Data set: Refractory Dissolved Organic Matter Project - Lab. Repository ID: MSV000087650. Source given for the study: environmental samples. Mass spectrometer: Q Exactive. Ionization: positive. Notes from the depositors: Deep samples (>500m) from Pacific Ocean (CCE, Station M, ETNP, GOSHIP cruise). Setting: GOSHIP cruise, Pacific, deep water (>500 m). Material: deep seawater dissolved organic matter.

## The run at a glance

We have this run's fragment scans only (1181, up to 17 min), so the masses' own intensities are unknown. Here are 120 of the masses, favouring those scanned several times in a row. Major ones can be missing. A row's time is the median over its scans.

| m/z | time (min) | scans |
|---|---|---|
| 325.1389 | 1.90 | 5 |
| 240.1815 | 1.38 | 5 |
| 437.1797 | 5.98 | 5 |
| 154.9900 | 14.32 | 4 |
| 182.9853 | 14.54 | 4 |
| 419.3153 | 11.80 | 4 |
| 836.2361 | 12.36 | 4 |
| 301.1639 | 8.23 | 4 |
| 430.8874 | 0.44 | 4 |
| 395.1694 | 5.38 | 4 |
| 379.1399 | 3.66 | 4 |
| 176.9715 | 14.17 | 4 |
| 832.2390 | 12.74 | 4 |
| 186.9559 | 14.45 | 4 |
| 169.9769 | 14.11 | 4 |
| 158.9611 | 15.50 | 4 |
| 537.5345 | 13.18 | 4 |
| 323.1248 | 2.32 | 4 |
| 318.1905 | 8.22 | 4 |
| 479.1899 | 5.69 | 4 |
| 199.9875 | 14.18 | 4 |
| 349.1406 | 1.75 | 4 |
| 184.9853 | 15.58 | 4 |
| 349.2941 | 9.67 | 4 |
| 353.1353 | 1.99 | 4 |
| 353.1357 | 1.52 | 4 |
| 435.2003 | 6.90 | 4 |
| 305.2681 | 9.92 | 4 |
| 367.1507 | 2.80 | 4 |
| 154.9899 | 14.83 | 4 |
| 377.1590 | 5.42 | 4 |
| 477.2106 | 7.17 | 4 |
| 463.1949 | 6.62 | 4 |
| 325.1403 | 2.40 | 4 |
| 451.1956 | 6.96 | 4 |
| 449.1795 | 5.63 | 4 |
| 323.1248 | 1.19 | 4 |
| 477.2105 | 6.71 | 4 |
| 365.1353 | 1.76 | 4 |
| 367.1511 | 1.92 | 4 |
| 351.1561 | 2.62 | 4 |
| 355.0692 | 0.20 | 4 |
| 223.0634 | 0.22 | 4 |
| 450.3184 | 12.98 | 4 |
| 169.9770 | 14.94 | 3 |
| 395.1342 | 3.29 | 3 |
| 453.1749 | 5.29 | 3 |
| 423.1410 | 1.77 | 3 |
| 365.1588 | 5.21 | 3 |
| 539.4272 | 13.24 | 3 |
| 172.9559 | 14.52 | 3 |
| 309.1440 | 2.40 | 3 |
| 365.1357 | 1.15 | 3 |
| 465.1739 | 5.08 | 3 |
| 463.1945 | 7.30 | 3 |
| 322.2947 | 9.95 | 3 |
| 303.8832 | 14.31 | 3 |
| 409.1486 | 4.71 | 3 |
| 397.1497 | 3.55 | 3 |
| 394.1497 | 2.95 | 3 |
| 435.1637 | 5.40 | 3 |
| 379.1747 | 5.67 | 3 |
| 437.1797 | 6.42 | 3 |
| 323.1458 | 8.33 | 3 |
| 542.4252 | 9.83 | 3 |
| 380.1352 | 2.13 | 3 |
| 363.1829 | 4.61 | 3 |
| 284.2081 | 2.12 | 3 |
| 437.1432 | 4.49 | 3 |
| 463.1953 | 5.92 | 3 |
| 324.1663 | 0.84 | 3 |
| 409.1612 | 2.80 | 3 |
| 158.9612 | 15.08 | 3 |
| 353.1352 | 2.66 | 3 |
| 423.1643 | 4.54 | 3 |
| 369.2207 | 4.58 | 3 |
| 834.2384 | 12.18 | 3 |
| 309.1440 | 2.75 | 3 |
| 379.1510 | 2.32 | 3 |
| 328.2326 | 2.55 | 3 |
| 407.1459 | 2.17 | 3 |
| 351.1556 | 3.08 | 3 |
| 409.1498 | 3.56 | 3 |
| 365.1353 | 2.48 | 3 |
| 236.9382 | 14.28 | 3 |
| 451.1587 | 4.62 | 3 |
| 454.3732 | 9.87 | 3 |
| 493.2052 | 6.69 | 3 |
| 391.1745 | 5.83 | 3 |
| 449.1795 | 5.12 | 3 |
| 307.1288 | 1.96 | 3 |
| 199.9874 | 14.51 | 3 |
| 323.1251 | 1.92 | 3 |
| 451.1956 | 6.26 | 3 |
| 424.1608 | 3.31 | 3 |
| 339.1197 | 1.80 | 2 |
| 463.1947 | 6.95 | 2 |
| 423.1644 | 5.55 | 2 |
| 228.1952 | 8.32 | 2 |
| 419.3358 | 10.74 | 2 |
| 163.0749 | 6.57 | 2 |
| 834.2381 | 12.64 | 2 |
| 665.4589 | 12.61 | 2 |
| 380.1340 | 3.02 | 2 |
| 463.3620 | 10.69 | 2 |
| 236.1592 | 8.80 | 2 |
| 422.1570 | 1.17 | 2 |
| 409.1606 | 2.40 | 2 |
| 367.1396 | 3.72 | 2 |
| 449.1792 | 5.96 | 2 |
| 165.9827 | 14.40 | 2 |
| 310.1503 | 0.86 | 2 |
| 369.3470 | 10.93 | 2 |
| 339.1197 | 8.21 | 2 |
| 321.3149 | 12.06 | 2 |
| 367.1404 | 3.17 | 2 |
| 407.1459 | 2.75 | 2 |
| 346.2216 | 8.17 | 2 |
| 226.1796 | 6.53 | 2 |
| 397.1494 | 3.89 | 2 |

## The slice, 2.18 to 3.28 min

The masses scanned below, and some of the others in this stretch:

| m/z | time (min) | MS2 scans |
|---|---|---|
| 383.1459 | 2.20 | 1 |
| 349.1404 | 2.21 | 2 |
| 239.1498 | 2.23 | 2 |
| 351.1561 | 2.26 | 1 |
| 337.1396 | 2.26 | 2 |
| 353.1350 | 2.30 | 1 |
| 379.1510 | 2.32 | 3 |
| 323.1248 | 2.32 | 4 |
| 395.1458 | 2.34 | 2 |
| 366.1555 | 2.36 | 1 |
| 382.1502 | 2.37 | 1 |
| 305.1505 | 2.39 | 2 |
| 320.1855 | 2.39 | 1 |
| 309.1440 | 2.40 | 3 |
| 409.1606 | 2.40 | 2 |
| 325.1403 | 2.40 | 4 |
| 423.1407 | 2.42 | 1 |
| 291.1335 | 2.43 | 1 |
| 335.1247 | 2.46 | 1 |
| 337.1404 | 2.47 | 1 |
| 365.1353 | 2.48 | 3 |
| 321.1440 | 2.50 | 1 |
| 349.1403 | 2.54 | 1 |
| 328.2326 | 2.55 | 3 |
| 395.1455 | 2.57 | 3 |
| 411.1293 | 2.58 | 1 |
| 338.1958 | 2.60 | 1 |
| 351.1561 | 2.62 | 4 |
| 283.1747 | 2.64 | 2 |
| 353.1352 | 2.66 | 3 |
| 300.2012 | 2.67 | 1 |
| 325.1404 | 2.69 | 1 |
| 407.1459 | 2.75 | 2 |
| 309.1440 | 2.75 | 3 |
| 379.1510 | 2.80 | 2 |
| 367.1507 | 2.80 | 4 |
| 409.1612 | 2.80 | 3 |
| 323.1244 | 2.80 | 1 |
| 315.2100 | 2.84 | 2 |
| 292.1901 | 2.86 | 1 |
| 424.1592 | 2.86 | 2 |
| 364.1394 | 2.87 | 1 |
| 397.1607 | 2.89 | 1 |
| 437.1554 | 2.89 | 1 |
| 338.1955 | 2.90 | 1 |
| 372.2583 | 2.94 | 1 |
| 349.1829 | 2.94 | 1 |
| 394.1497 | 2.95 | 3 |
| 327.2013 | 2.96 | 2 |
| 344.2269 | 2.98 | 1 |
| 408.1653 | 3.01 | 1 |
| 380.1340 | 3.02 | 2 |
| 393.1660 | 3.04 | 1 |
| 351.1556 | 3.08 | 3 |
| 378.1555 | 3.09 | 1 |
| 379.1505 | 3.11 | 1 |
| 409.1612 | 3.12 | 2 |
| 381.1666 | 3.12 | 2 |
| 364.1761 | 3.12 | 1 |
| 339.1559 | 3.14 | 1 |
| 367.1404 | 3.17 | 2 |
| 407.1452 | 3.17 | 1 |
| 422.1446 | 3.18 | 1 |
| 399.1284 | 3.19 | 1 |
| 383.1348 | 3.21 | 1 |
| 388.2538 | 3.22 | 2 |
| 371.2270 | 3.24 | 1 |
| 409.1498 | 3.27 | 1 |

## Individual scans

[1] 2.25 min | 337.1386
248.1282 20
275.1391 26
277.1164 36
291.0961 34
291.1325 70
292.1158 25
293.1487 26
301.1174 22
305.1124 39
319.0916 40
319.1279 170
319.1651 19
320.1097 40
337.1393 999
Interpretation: Tentative composition C16H21N2O6+.
Peak formulas, by exact mass: 337.1393 C16H21N2O6+ precursor; 319.1279 C16H19N2O5+; 305.1124 C15H17N2O5+; 301.1174 C16H17N2O4+; 293.1487 C15H21N2O4+; 292.1158 C15H18NO5+; 291.1325 C15H19N2O4+; 291.0961 C14H15N2O5+; 277.1164 C14H17N2O4+

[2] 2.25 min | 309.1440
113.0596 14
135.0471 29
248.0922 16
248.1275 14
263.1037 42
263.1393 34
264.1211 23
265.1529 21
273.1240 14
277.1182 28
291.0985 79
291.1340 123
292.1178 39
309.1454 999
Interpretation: Precursor loses NH3 to 292.1178, H2O to 291.1340, CH4O to 277.1182, CH3NO to 264.1211. Small ions: 113.0596 C6H9O2+.

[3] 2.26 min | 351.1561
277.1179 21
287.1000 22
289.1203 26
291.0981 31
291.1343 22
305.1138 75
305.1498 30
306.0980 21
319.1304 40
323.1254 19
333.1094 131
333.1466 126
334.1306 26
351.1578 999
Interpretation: Precursor loses C2H7N to 306.0980, CH2O2 to 305.1498, C2H6O to 305.1138, C2H4O2 to 291.1343.

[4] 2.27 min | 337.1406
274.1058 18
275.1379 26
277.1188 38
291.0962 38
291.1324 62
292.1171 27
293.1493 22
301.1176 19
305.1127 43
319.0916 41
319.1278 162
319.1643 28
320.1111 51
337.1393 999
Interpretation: Tentative composition C16H21N2O6+.
Peak formulas, by exact mass: 337.1393 C16H21N2O6+ precursor; 320.1111 C16H18NO6+; 319.1278 C16H19N2O5+; 305.1127 C15H17N2O5+; 301.1176 C16H17N2O4+; 293.1493 C15H21N2O4+; 292.1171 C15H18NO5+; 291.1324 C15H19N2O4+; 291.0962 C14H15N2O5+; 275.1379 C15H19N2O3+; 274.1058 C15H16NO4+

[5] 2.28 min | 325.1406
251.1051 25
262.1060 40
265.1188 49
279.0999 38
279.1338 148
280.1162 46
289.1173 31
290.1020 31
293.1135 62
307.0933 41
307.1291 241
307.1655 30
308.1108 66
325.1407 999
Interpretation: Candidate ion formulas, none certain: C18H22NaO4+, score 0.09. Precursor loses H2O to 307.1291, CH4O to 293.1135, CH2O2 to 279.1338, C2H4O2 to 265.1188.

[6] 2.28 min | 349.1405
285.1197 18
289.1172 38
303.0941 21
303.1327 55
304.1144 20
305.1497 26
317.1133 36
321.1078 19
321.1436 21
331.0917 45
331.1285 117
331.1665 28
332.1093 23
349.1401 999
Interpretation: Precursor loses H2O to 331.1285, C2H4 to 321.1078, CH4O to 317.1133, CO2 to 305.1497.

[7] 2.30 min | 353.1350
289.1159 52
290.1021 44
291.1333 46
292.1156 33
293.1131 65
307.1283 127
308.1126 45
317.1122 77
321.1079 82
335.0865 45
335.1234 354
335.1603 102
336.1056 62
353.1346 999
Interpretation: Candidate ion formulas, none certain: C16H21N2O7+, score 0.36. Precursor loses H2O to 335.1234, CH4O to 321.1079, 2 H2O to 317.1122, CH2O2 to 307.1283.

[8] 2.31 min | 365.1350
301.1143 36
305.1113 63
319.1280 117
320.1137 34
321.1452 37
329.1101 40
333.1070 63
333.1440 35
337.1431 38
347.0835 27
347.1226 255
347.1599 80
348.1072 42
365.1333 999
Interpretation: Tentative composition C20H22NaO5+. This scan alone may not settle the call.
Peak formulas, by exact mass: 365.1333 C20H22NaO5+ precursor; 347.1226 C20H20NaO4+; 333.1070 C19H18NaO4+; 321.1452 C19H22NaO3+; 319.1280 C19H20NaO3+

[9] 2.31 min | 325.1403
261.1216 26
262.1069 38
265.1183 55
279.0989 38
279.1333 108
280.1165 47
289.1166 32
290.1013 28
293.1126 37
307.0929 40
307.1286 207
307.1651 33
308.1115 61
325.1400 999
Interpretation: Ion C15H21N2O6+, likely [M+H]+ of C15H20N2O6; structure open.
Peak formulas, by exact mass: 325.1400 C15H21N2O6+ precursor; 308.1115 C15H18NO6+; 307.1286 C15H19N2O5+; 293.1126 C14H17N2O5+; 290.1013 C15H16NO5+; 289.1166 C15H17N2O4+; 280.1165 C14H18NO5+; 279.1333 C14H19N2O4+; 265.1183 C13H17N2O4+; 262.1069 C14H16NO4+; 261.1216 C14H17N2O3+

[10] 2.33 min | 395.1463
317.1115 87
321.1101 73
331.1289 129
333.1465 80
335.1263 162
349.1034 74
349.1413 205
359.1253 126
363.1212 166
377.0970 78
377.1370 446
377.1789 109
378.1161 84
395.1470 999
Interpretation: Candidate ion formulas, none certain: C22H20N4NaO2+, score 0.16. Precursor loses 2 H2O to 359.1253, CH2O2 to 349.1413, C2H6O to 349.1034, CH2O2 + H2O to 331.1289.

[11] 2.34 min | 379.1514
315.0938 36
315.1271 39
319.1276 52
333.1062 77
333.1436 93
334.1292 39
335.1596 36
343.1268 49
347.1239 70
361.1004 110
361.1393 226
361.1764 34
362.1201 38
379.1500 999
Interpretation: Tentative composition C21H24NaO5+. This scan alone may not settle the call.

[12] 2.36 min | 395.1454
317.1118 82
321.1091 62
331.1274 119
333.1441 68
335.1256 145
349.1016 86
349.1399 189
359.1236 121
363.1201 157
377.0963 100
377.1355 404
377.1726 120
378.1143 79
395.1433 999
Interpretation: Candidate ion formulas, none certain: C21H24NaO6+, score 0.20. Precursor loses 2 H2O to 359.1236, CH2O2 to 349.1399.

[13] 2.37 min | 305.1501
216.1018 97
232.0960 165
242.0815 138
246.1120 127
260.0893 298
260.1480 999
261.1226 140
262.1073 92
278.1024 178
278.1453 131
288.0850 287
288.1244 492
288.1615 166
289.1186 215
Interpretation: Unassigned.

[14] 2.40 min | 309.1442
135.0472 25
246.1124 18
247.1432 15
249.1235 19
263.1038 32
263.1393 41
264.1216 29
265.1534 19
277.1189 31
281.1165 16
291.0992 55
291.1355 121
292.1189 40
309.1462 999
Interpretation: Precursor loses CO2 to 265.1534, CH3NO to 264.1216, CH2O2 to 263.1393, C2H4O2 to 249.1235.

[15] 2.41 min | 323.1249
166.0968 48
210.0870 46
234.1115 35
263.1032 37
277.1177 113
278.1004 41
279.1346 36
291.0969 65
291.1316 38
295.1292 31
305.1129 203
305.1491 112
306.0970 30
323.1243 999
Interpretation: Tentative composition C15H19N2O6+.
Peak formulas, by exact mass: 323.1243 C15H19N2O6+ precursor; 306.0970 C15H16NO6+; 305.1129 C15H17N2O5+; 291.0969 C14H15N2O5+; 278.1004 C14H16NO5+; 277.1177 C14H17N2O4+; 234.1115 C13H16NO3+; 210.0870 C11H14O4+•

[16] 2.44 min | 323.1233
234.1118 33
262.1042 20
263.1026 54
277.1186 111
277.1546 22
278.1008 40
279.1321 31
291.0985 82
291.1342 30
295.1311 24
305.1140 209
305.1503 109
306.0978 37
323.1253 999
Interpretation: Precursor loses CO2 to 279.1321, CH3NO to 278.1008, C2H4O2 to 263.1026.

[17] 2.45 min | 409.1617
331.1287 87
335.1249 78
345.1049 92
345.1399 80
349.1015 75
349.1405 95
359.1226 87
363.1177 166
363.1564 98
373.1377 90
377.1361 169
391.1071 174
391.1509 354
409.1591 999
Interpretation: Precursor loses H2O to 391.1509, CH2O2 to 363.1564, C2H4O2 to 349.1405.

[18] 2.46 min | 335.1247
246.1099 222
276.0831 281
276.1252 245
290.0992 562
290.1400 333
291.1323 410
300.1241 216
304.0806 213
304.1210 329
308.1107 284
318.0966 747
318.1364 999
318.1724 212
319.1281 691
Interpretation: Precursor loses NH3 to 318.0966.

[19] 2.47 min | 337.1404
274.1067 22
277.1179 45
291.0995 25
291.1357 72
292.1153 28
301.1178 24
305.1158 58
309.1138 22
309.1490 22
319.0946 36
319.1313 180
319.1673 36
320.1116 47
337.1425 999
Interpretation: Precursor loses 2 H2O to 301.1178, C2H4O2 to 277.1179.

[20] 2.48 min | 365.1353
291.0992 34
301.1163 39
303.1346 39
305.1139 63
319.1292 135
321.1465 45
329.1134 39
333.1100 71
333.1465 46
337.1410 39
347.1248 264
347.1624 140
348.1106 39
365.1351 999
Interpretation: Tentative composition C20H22NaO5+. This scan alone may not settle the call.
Peak formulas, by exact mass: 365.1351 C20H22NaO5+ precursor; 347.1248 C20H20NaO4+; 337.1410 C19H22NaO4+; 319.1292 C19H20NaO3+; 305.1139 C18H18NaO3+; 303.1346 C19H20NaO2+; 291.0992 C19H15O3+

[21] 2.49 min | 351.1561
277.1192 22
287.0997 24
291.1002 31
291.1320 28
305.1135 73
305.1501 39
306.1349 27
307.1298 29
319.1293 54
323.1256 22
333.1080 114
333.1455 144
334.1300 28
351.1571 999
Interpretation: Precursor loses H2O to 333.1455, CH4O to 319.1293, CH2O2 to 305.1501, C2H6O to 305.1135.

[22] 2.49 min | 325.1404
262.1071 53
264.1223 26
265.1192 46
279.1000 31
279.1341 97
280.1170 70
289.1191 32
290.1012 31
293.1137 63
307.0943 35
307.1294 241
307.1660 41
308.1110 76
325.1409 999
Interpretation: Precursor loses H2O to 307.1294, CH4O to 293.1137, CH2O2 to 279.1341, C2H4O2 to 265.1192.

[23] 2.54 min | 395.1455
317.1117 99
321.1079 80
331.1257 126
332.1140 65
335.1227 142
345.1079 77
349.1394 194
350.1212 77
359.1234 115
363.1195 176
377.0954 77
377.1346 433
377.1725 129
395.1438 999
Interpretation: Tentative composition C21H24NaO6+. This scan alone may not settle the call.
Peak formulas, by exact mass: 395.1438 C21H24NaO6+ precursor; 377.1346 C21H22NaO5+; 363.1195 C20H20NaO5+; 349.1394 C20H22NaO4+; 335.1227 C19H20NaO4+; 321.1079 C18H18NaO4+

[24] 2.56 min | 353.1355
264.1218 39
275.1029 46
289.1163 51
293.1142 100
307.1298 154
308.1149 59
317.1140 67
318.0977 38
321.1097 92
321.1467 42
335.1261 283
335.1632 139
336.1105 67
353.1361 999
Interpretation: Precursor loses CH4O to 321.1097, 2 H2O to 317.1140, CH2O2 to 307.1298, C2H4O2 to 293.1142.

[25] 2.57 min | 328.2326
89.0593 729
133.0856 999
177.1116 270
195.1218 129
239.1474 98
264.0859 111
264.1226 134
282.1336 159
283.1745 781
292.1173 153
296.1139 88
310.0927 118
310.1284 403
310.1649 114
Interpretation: Ion C14H34NO7+, likely [M+NH4]+ of C14H30O7; structure open.
Peak formulas, by exact mass: 283.1745 C12H27O7+; 239.1474 C10H23O6+; 195.1218 C8H19O5+; 177.1116 C8H17O4+; 133.0856 C6H13O3+; 89.0593 C4H9O2+
Possible structures for C14H30O7 [M+NH4]+ (probability): 10% CCOCCOCCOCCOCCOCCOCCO; 4% CCC(O)COCCOCCOCCOCCOCCO; 86% not listed

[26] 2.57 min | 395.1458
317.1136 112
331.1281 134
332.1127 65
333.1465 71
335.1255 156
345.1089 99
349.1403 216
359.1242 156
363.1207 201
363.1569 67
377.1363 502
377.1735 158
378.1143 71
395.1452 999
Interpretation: Tentative composition C21H24NaO6+. This scan alone may not settle the call.

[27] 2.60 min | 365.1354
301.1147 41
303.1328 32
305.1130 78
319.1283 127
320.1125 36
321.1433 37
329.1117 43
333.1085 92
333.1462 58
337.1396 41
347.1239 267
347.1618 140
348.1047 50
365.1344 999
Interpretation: Tentative composition C20H22NaO5+. This scan alone may not settle the call.
Peak formulas, by exact mass: 365.1344 C20H22NaO5+ precursor; 347.1239 C20H20NaO4+; 337.1396 C19H22NaO4+; 333.1085 C19H18NaO4+; 319.1283 C19H20NaO3+; 305.1130 C18H18NaO3+

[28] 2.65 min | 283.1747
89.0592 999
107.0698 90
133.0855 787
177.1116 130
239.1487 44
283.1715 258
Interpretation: Level 2: Hexaethylene glycol | C12H26O7 | [M+H]+ | OCCOCCOCCOCCOCCOCCO. Compound class: Organooxygen compounds.
Peak formulas, by exact mass: 283.1715 C12H27O7+ precursor; 239.1487 C10H23O6+; 177.1116 C8H17O4+ (*CCOCCOCCOCCO); 133.0855 C6H13O3+ (*CCOCCOCCO); 89.0592 C4H9O2+ (*CCOCCO)

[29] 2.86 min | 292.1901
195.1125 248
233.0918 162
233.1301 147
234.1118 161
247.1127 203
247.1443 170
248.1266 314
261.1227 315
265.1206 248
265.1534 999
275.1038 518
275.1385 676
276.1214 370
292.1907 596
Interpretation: Tentative composition C17H26NO3+. Much of the strong signal is not assigned to this ion.

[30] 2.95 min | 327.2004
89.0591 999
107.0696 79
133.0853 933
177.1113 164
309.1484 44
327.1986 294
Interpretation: The ion is C14H31O8+.
Peak formulas, by exact mass: 327.1986 C14H31O8+ precursor; 177.1113 C8H17O4+; 133.0853 C6H13O3+; 107.0696 C4H11O3+; 89.0591 C4H9O2+

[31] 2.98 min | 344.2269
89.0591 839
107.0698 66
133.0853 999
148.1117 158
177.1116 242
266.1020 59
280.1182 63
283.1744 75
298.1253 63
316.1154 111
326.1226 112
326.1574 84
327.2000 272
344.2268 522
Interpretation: [M+NH4]+ of C14H30O8: heptaethylene glycol, OCCOCCOCCOCCOCCOCCOCCO. Class: Organooxygen compounds.
Peak formulas, by exact mass: 344.2268 C14H34NO8+ precursor; 327.2000 C14H31O8+; 283.1744 C12H27O7+ (*OCCOCCOCCOCCOCCOCCO); 177.1116 C8H17O4+ (*CCOCCOCCOCCO); 133.0853 C6H13O3+ (*CCOCCOCCO); 107.0698 C4H11O3+ (*OCCOCCO); 89.0591 C4H9O2+ (*CCOCCO)
Possible structures for C14H30O8 [M+NH4]+ (probability): 90% heptaethylene glycol, OCCOCCOCCOCCOCCOCCOCCO; 10% not listed

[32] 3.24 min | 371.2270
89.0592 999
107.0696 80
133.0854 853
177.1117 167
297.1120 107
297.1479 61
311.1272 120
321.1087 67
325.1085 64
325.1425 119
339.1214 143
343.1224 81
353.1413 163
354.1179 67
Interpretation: The ion is C16H35O9+.
Peak formulas, by exact mass: 177.1117 C8H17O4+; 133.0854 C6H13O3+; 107.0696 C4H11O3+; 89.0592 C4H9O2+

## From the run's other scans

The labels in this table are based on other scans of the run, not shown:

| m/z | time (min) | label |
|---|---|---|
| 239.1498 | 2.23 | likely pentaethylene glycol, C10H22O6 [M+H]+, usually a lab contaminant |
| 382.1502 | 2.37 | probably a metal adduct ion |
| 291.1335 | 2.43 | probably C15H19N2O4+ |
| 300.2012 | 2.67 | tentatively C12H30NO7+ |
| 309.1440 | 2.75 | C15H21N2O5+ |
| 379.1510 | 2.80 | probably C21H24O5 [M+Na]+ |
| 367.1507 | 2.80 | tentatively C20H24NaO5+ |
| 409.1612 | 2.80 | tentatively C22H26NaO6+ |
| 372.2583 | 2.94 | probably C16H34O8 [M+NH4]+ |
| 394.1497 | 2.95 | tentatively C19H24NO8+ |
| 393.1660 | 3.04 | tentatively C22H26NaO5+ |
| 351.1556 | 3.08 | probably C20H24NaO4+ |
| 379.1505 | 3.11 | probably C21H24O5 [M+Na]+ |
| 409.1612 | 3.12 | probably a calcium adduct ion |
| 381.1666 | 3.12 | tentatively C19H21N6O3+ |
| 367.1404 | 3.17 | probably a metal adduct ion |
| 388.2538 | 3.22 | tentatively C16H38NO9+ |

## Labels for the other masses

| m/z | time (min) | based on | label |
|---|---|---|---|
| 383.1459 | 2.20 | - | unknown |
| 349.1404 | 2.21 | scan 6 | unknown |
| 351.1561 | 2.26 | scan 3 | unknown |
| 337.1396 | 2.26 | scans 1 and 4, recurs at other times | tentatively C16H21N2O6+ (perhaps background, or a peak's tail) |
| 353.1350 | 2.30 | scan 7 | unknown |
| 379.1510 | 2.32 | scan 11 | tentatively C21H24NaO5+ |
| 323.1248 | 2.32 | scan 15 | tentatively C15H19N2O6+ |
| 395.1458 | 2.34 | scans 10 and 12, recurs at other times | unknown (perhaps background, or a peak's tail) |
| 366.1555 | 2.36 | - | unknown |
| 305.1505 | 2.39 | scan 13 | unknown |
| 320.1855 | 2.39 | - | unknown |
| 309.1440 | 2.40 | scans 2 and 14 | unknown |
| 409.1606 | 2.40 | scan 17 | unknown |
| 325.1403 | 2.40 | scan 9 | probably C15H20N2O6 [M+H]+ |
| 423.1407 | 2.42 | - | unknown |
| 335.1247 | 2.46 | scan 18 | unknown |
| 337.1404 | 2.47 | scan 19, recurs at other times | unknown (perhaps background, or a peak's tail) |
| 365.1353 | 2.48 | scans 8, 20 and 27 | tentatively C20H22NaO5+ |
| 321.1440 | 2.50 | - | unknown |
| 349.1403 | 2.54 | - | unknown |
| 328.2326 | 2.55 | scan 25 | probably C14H30O7 [M+NH4]+ |
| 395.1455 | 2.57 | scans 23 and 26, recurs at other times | tentatively C21H24NaO6+ (perhaps background, or a peak's tail) |
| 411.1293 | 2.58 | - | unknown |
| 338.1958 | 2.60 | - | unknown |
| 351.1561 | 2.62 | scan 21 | unknown |
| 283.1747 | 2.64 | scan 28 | putatively Hexaethylene glycol, C12H26O7 [M+H]+, usually a lab contaminant |
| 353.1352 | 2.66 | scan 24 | unknown |
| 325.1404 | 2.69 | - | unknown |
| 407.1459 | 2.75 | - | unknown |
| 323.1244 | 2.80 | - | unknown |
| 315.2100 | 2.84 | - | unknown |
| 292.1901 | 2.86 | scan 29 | tentatively C17H26NO3+ (the spectrum may be mixed) |
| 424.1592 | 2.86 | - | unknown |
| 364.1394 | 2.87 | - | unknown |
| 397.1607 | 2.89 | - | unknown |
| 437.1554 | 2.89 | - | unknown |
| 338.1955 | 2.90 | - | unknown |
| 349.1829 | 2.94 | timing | probably [M+Na]+ of the molecule that gives 344.2269 (heptaethylene glycol), usually a lab contaminant |
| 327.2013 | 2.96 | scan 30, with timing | probably [M+H]+ of the molecule that gives 344.2269 (heptaethylene glycol), usually a lab contaminant |
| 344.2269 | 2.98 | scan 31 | heptaethylene glycol, C14H30O8 [M+NH4]+, usually a lab contaminant |
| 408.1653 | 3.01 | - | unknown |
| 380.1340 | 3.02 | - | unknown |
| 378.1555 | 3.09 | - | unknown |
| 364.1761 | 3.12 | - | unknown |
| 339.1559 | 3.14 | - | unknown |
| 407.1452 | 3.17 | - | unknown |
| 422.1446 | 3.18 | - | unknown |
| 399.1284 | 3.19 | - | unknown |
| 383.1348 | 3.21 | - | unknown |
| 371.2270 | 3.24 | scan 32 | C16H35O9+, in a PEG-type series, so probably a contaminant |
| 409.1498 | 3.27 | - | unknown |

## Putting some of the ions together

- At 2.98 min, 3 masses probably come from one molecule, heptaethylene glycol (C14H30O8), usually a lab contaminant: 344.2269 [M+NH4]+, 327.2013 [M+H]+ and 349.1829 [M+Na]+.